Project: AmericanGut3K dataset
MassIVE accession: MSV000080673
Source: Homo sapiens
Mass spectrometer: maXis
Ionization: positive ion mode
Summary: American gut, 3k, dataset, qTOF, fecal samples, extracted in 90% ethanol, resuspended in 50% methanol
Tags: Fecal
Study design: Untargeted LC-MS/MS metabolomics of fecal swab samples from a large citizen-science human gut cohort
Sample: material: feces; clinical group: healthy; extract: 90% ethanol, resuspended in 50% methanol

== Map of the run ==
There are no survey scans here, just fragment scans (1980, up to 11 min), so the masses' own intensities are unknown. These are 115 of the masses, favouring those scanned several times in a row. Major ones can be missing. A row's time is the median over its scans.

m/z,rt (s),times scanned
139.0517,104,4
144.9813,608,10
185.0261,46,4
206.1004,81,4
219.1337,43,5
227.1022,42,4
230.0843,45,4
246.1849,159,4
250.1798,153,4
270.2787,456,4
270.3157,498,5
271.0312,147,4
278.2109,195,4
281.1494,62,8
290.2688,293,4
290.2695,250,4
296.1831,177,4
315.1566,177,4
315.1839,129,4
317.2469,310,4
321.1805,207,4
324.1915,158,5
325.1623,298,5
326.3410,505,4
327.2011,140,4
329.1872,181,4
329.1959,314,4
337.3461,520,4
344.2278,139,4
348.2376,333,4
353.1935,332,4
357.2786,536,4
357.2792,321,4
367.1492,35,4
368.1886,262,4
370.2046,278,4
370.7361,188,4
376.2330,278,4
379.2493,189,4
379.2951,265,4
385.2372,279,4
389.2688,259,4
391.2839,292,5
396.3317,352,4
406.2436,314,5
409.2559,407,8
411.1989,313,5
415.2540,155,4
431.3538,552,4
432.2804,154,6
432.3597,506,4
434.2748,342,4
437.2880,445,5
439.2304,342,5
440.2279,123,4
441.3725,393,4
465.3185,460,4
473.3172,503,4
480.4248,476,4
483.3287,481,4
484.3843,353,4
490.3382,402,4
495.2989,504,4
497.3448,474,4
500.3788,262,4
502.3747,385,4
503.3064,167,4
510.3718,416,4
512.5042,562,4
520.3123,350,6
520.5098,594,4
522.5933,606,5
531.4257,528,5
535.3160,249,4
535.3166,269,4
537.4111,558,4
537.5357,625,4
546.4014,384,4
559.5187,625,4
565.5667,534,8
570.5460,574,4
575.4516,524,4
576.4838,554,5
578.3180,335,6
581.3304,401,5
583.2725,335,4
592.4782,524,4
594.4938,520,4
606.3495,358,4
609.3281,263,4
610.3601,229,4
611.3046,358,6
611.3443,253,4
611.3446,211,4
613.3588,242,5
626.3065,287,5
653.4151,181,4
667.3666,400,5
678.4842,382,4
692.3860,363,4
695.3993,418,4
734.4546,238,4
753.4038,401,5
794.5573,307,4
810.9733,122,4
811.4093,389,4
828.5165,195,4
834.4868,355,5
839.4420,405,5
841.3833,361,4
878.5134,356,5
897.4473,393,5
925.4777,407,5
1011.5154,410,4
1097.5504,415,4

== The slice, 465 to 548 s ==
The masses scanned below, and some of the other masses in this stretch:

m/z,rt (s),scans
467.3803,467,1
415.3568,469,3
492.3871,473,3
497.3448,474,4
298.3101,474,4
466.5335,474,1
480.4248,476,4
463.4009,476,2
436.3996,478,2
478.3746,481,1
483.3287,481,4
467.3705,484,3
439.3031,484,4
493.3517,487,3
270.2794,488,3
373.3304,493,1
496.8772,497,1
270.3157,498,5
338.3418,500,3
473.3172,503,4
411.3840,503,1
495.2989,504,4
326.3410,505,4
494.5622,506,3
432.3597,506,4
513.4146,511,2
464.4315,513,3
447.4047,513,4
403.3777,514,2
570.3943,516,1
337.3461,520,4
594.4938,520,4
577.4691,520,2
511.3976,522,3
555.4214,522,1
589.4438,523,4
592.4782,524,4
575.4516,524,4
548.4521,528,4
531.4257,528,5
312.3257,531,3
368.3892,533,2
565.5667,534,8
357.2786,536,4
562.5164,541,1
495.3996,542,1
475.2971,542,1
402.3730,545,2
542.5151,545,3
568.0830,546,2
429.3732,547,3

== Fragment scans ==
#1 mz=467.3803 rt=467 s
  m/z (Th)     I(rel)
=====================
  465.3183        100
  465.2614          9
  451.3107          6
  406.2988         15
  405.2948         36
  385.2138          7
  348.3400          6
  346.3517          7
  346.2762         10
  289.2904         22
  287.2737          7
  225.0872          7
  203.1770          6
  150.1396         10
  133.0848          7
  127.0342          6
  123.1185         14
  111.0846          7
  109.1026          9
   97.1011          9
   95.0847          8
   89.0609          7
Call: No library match. No formula scored well. By mass alone: 97.1011 C7H13+, 95.0847 C7H11+.

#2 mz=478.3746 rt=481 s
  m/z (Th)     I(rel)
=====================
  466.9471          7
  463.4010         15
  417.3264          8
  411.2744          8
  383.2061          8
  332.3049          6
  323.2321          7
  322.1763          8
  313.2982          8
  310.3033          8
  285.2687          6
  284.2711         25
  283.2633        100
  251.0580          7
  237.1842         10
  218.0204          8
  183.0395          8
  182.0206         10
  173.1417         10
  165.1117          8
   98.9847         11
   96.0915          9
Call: Best ion formula, uncertain: C25H52NO7+. This ion alone may not settle the call.
Assigned peaks: 165.1117 = C7H17O4+; 237.1842 = C15H25O2+; 283.2633 = C18H35O2+

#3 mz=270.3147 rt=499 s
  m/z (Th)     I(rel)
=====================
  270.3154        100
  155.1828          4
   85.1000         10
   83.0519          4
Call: Ion formula C18H40N+; adduct and structure open.
Assigned peaks: 85.1000 = C6H13+; 270.3154 = C18H40N+ (precursor)

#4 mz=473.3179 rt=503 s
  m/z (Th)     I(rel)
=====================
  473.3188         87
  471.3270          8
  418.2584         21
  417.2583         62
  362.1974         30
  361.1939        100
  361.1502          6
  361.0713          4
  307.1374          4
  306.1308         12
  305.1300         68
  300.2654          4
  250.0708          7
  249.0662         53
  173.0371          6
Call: Likely formula C29H45O3P ([M+H]+, ion C29H46O3P+).
Structure candidates for C29H45O3P [M+H]+, most likely first: CC(C)(C)c1ccc(OP(C)(=O)Oc2ccc(C(C)(C)C)cc2C(C)(C)C)c(C(C)(C)C)c1, p=0.25; bis(2,4-ditert-butylphenyl) methyl phosphite, COP(Oc1ccc(C(C)(C)C)cc1C(C)(C)C)Oc1ccc(C(C)(C)C)cc1C(C)(C)C, p=0.14; Cc1cc(C(C)(C)C)c(OP(O)Oc2ccc(C(C)(C)C)cc2C(C)(C)C)c(C(C)(C)C)c1, p=0.11; other, p=0.50
Assigned peaks: 249.0662 = C13H14O3P+; 305.1300 = C17H22O3P+; 361.1939 = C21H30O3P+; 473.3188 = C29H46O3P+ (precursor)

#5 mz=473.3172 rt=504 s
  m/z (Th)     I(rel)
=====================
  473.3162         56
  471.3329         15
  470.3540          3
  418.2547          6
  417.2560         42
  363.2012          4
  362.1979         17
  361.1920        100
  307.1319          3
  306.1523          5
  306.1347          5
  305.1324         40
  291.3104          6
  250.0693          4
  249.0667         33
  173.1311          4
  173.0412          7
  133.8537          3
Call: Likely formula C29H45O3P ([M+H]+, ion C29H46O3P+). Likely class: Benzene and substituted derivatives.
Structure candidates for C29H45O3P [M+H]+, most likely first: CC(C)(C)c1ccc(OP(C)(=O)Oc2ccc(C(C)(C)C)cc2C(C)(C)C)c(C(C)(C)C)c1, p=0.25; bis(2,4-ditert-butylphenyl) methyl phosphite, COP(Oc1ccc(C(C)(C)C)cc1C(C)(C)C)Oc1ccc(C(C)(C)C)cc1C(C)(C)C, p=0.14; Cc1cc(C(C)(C)C)c(OP(O)Oc2ccc(C(C)(C)C)cc2C(C)(C)C)c(C(C)(C)C)c1, p=0.11; other, p=0.50
Assigned peaks: 249.0667 = C13H14O3P+; 361.1920 = C21H30O3P+; 417.2560 = C25H38O3P+ (C4H8 lost); 473.3162 = C29H46O3P+ (precursor)

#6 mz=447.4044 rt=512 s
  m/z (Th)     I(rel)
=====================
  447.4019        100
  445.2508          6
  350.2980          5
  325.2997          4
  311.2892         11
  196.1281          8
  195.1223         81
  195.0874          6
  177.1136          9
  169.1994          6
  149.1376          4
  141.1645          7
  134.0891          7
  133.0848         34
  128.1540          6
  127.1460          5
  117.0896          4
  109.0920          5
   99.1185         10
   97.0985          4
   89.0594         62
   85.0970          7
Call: Likely formula C26H54O5 ([M+H]+, ion C26H55O5+).
Structure candidates for C26H54O5 [M+H]+, most likely first: 2-[2-[2-(2-octadecoxyethoxy)ethoxy]ethoxy]ethanol, CCCCCCCCCCCCCCCCCCOCCOCCOCCOCCO, p=0.49; other, p=0.51
Assigned peaks: 195.1223 = C8H19O5+; 447.4019 = C26H55O5+ (precursor)

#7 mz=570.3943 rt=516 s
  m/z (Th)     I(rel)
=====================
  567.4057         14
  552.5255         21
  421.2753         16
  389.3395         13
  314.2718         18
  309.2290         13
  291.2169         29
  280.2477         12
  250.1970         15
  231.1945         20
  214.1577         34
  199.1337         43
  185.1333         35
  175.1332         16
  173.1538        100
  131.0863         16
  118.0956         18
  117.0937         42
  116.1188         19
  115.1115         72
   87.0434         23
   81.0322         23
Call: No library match. No formula scored well. By mass alone: 173.1538 C10H21O2+, 116.1188 C5H14N3+, 87.0434 C4H7O2+.

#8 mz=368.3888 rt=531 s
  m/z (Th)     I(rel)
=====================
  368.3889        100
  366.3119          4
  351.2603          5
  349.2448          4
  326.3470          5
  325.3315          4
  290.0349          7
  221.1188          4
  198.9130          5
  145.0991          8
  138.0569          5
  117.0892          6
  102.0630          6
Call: Best ion formula, uncertain: C24H50NO+.

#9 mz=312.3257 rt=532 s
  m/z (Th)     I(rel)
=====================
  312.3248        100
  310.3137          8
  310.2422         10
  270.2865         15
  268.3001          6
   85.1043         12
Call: Best ion formula, uncertain: C20H42NO+.

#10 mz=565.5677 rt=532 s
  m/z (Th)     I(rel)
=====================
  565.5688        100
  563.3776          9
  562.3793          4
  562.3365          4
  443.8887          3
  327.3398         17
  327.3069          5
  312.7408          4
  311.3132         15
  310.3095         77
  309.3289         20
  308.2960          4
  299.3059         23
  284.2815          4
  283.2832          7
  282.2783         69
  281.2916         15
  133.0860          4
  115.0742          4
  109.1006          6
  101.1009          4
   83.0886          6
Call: Likely N-[2-(hexadecanoylamino)ethyl]octadecanamide, CCCCCCCCCCCCCCCCCC(=O)NCCNC(=O)CCCCCCCCCCCCCCC or a close isomer (C36H72N2O2, [M+H]+). A better scan would help confirm this.
Assigned peaks: 109.1006 = C8H13+; 115.0742 = C6H11O2+; 282.2783 = C18H36NO+; 299.3059 = C18H39N2O+; 310.3095 = C20H40NO+; 565.5688 = C36H73N2O2+ (precursor)

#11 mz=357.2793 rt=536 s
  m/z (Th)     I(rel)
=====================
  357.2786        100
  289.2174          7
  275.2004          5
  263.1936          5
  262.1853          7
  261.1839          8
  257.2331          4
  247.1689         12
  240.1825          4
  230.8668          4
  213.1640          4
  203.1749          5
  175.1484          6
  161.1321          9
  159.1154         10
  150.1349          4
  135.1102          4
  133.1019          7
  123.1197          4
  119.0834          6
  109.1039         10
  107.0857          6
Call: Ion formula C24H37O2+; adduct and structure open.

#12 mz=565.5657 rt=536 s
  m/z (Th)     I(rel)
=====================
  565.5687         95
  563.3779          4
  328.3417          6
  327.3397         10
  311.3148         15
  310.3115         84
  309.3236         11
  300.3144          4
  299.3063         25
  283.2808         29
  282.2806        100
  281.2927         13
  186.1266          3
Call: Ion formula C36H73N2O2+; adduct and structure open. A better scan would help confirm this.

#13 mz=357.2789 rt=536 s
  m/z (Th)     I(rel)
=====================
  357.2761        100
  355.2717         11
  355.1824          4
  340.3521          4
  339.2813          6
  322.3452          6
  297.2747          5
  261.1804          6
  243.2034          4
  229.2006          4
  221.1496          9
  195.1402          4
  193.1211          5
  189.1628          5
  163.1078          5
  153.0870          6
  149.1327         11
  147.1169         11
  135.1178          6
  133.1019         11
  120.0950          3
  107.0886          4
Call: Ion formula C24H37O2+; adduct and structure open.

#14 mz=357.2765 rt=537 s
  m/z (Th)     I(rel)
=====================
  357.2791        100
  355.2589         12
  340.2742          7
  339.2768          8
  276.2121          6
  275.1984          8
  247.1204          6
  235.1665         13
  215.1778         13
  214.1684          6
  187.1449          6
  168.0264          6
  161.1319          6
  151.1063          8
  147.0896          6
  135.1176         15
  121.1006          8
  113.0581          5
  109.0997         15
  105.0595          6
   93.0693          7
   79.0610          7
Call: Best ion formula, uncertain: C24H37O2+. A better scan would help confirm this.

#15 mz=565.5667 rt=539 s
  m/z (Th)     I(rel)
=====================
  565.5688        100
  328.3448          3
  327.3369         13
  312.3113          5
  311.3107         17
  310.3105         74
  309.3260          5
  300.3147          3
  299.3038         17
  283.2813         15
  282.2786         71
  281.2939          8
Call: Likely N-[2-(hexadecanoylamino)ethyl]octadecanamide, CCCCCCCCCCCCCCCCCC(=O)NCCNC(=O)CCCCCCCCCCCCCCC or a close isomer (C36H72N2O2, [M+H]+).
Assigned peaks: 281.2939 = C18H37N2+; 282.2786 = C18H36NO+; 299.3038 = C18H39N2O+; 309.3260 = C20H41N2+; 310.3105 = C20H40NO+; 327.3369 = C20H43N2O+; 565.5688 = C36H73N2O2+ (precursor)

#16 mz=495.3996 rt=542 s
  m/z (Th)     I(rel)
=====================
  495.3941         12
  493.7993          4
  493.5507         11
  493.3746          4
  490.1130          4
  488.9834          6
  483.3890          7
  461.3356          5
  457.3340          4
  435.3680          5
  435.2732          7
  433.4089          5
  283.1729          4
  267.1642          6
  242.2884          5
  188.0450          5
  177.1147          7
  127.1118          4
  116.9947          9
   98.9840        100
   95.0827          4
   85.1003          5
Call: Best ion formula, uncertain: C26H57NO5P+. The selected precursor is its M+1 isotope peak.

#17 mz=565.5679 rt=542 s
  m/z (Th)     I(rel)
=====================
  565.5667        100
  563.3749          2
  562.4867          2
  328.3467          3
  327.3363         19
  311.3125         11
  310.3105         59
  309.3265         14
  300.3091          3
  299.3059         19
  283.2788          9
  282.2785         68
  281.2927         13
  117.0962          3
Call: Likely N-[2-(hexadecanoylamino)ethyl]octadecanamide, CCCCCCCCCCCCCCCCCC(=O)NCCNC(=O)CCCCCCCCCCCCCCC or a close isomer (C36H72N2O2, [M+H]+).
Assigned peaks: 281.2927 = C18H37N2+; 282.2785 = C18H36NO+; 299.3059 = C18H39N2O+; 309.3265 = C20H41N2+; 310.3105 = C20H40NO+; 327.3363 = C20H43N2O+; 565.5667 = C36H73N2O2+ (precursor)

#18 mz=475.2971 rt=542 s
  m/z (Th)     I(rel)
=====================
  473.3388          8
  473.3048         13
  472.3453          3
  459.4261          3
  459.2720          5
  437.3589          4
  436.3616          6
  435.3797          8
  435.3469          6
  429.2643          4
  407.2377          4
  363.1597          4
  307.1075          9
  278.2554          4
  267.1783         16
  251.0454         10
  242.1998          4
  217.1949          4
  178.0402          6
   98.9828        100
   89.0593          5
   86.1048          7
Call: Best ion formula, uncertain: C28H44O4P+. A better scan would help confirm this.

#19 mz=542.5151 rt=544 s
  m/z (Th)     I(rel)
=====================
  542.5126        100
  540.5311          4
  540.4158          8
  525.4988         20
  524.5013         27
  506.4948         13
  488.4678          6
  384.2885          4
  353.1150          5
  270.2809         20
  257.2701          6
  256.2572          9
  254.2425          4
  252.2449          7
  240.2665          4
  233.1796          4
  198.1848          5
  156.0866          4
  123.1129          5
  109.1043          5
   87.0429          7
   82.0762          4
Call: Best ion formula, uncertain: C33H68NO4+.

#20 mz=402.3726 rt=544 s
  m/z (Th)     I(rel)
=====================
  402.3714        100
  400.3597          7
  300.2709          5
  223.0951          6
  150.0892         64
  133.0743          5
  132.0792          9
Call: Best ion formula, uncertain: C27H48NO+. A better scan would help confirm this.

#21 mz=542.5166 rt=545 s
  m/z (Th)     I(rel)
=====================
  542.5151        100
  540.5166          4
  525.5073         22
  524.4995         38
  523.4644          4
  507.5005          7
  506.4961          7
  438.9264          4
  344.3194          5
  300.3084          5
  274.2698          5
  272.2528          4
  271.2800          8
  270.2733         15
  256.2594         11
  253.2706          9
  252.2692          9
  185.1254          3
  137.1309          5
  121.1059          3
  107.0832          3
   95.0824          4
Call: Ion formula C33H68NO4+; adduct and structure open. A better scan would help confirm this.

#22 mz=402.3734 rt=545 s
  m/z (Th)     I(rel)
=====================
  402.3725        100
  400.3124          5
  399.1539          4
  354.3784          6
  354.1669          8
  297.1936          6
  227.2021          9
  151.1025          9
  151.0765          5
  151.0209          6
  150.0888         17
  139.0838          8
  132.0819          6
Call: Best ion formula, uncertain: C27H48NO+. A better scan would help confirm this.

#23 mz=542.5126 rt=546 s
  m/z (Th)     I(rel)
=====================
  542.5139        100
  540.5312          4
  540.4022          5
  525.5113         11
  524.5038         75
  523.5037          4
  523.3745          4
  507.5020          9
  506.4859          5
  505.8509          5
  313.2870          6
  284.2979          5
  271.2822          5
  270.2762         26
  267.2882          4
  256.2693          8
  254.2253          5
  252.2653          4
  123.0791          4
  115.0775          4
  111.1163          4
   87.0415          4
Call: Best ion formula, uncertain: C33H68NO4+.
Assigned peaks: 111.1163 = C8H15+; 123.0791 = C8H11O+; 524.5038 = C33H66NO3+ (H2O lost); 542.5139 = C33H68NO4+ (precursor)

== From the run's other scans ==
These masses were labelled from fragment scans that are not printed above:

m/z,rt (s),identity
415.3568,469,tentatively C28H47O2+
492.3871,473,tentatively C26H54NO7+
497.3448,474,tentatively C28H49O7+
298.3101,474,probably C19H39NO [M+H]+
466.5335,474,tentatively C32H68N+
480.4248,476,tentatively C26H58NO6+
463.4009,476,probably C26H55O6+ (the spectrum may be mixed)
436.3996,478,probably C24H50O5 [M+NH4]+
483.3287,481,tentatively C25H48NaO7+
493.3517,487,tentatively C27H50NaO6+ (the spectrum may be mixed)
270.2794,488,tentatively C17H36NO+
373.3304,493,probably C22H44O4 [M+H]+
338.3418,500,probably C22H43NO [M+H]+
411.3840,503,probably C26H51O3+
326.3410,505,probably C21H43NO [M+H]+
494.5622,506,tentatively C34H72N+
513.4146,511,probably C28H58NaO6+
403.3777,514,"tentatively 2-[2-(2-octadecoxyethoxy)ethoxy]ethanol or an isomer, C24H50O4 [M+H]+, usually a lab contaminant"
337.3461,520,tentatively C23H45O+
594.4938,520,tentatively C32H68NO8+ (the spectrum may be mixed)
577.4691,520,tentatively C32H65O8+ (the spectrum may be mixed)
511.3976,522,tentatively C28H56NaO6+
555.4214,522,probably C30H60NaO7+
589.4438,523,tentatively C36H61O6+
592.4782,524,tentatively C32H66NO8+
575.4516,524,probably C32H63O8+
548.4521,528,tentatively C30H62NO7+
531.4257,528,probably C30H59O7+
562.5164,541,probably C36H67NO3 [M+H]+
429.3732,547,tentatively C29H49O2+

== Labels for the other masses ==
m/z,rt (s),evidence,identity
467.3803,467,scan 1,unknown
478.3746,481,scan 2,tentatively C25H52NO7+
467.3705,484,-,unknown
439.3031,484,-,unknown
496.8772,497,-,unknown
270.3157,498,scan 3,C18H40N+
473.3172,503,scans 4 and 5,probably C29H45O3P [M+H]+
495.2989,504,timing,probably [M+Na]+ of the molecule that gives 473.3172 (C29H45O3P)
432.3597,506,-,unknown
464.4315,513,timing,probably [M+NH4]+ of the molecule that gives 447.4047 (C26H54O5)
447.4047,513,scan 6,probably C26H54O5 [M+H]+
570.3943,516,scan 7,unknown
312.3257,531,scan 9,tentatively C20H42NO+
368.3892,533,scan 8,tentatively C24H50NO+
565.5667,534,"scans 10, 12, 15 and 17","likely N-[2-(hexadecanoylamino)ethyl]octadecanamide or an isomer, C36H72N2O2 [M+H]+, usually a lab contaminant"
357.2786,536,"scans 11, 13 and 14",probably C24H37O2+
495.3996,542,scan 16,perhaps an isotope peak of C26H57NO5P+
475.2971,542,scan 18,tentatively C28H44O4P+
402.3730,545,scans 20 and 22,tentatively C27H48NO+
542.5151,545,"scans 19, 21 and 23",tentatively C33H68NO4+
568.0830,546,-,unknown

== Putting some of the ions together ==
- At 503 s, 2 masses probably come from one molecule, C29H45O3P: 473.3172 [M+H]+ and 495.2989 [M+Na]+.
- At 513 s, 2 masses probably come from one molecule, C26H54O5: 447.4047 [M+H]+ and 464.4315 [M+NH4]+.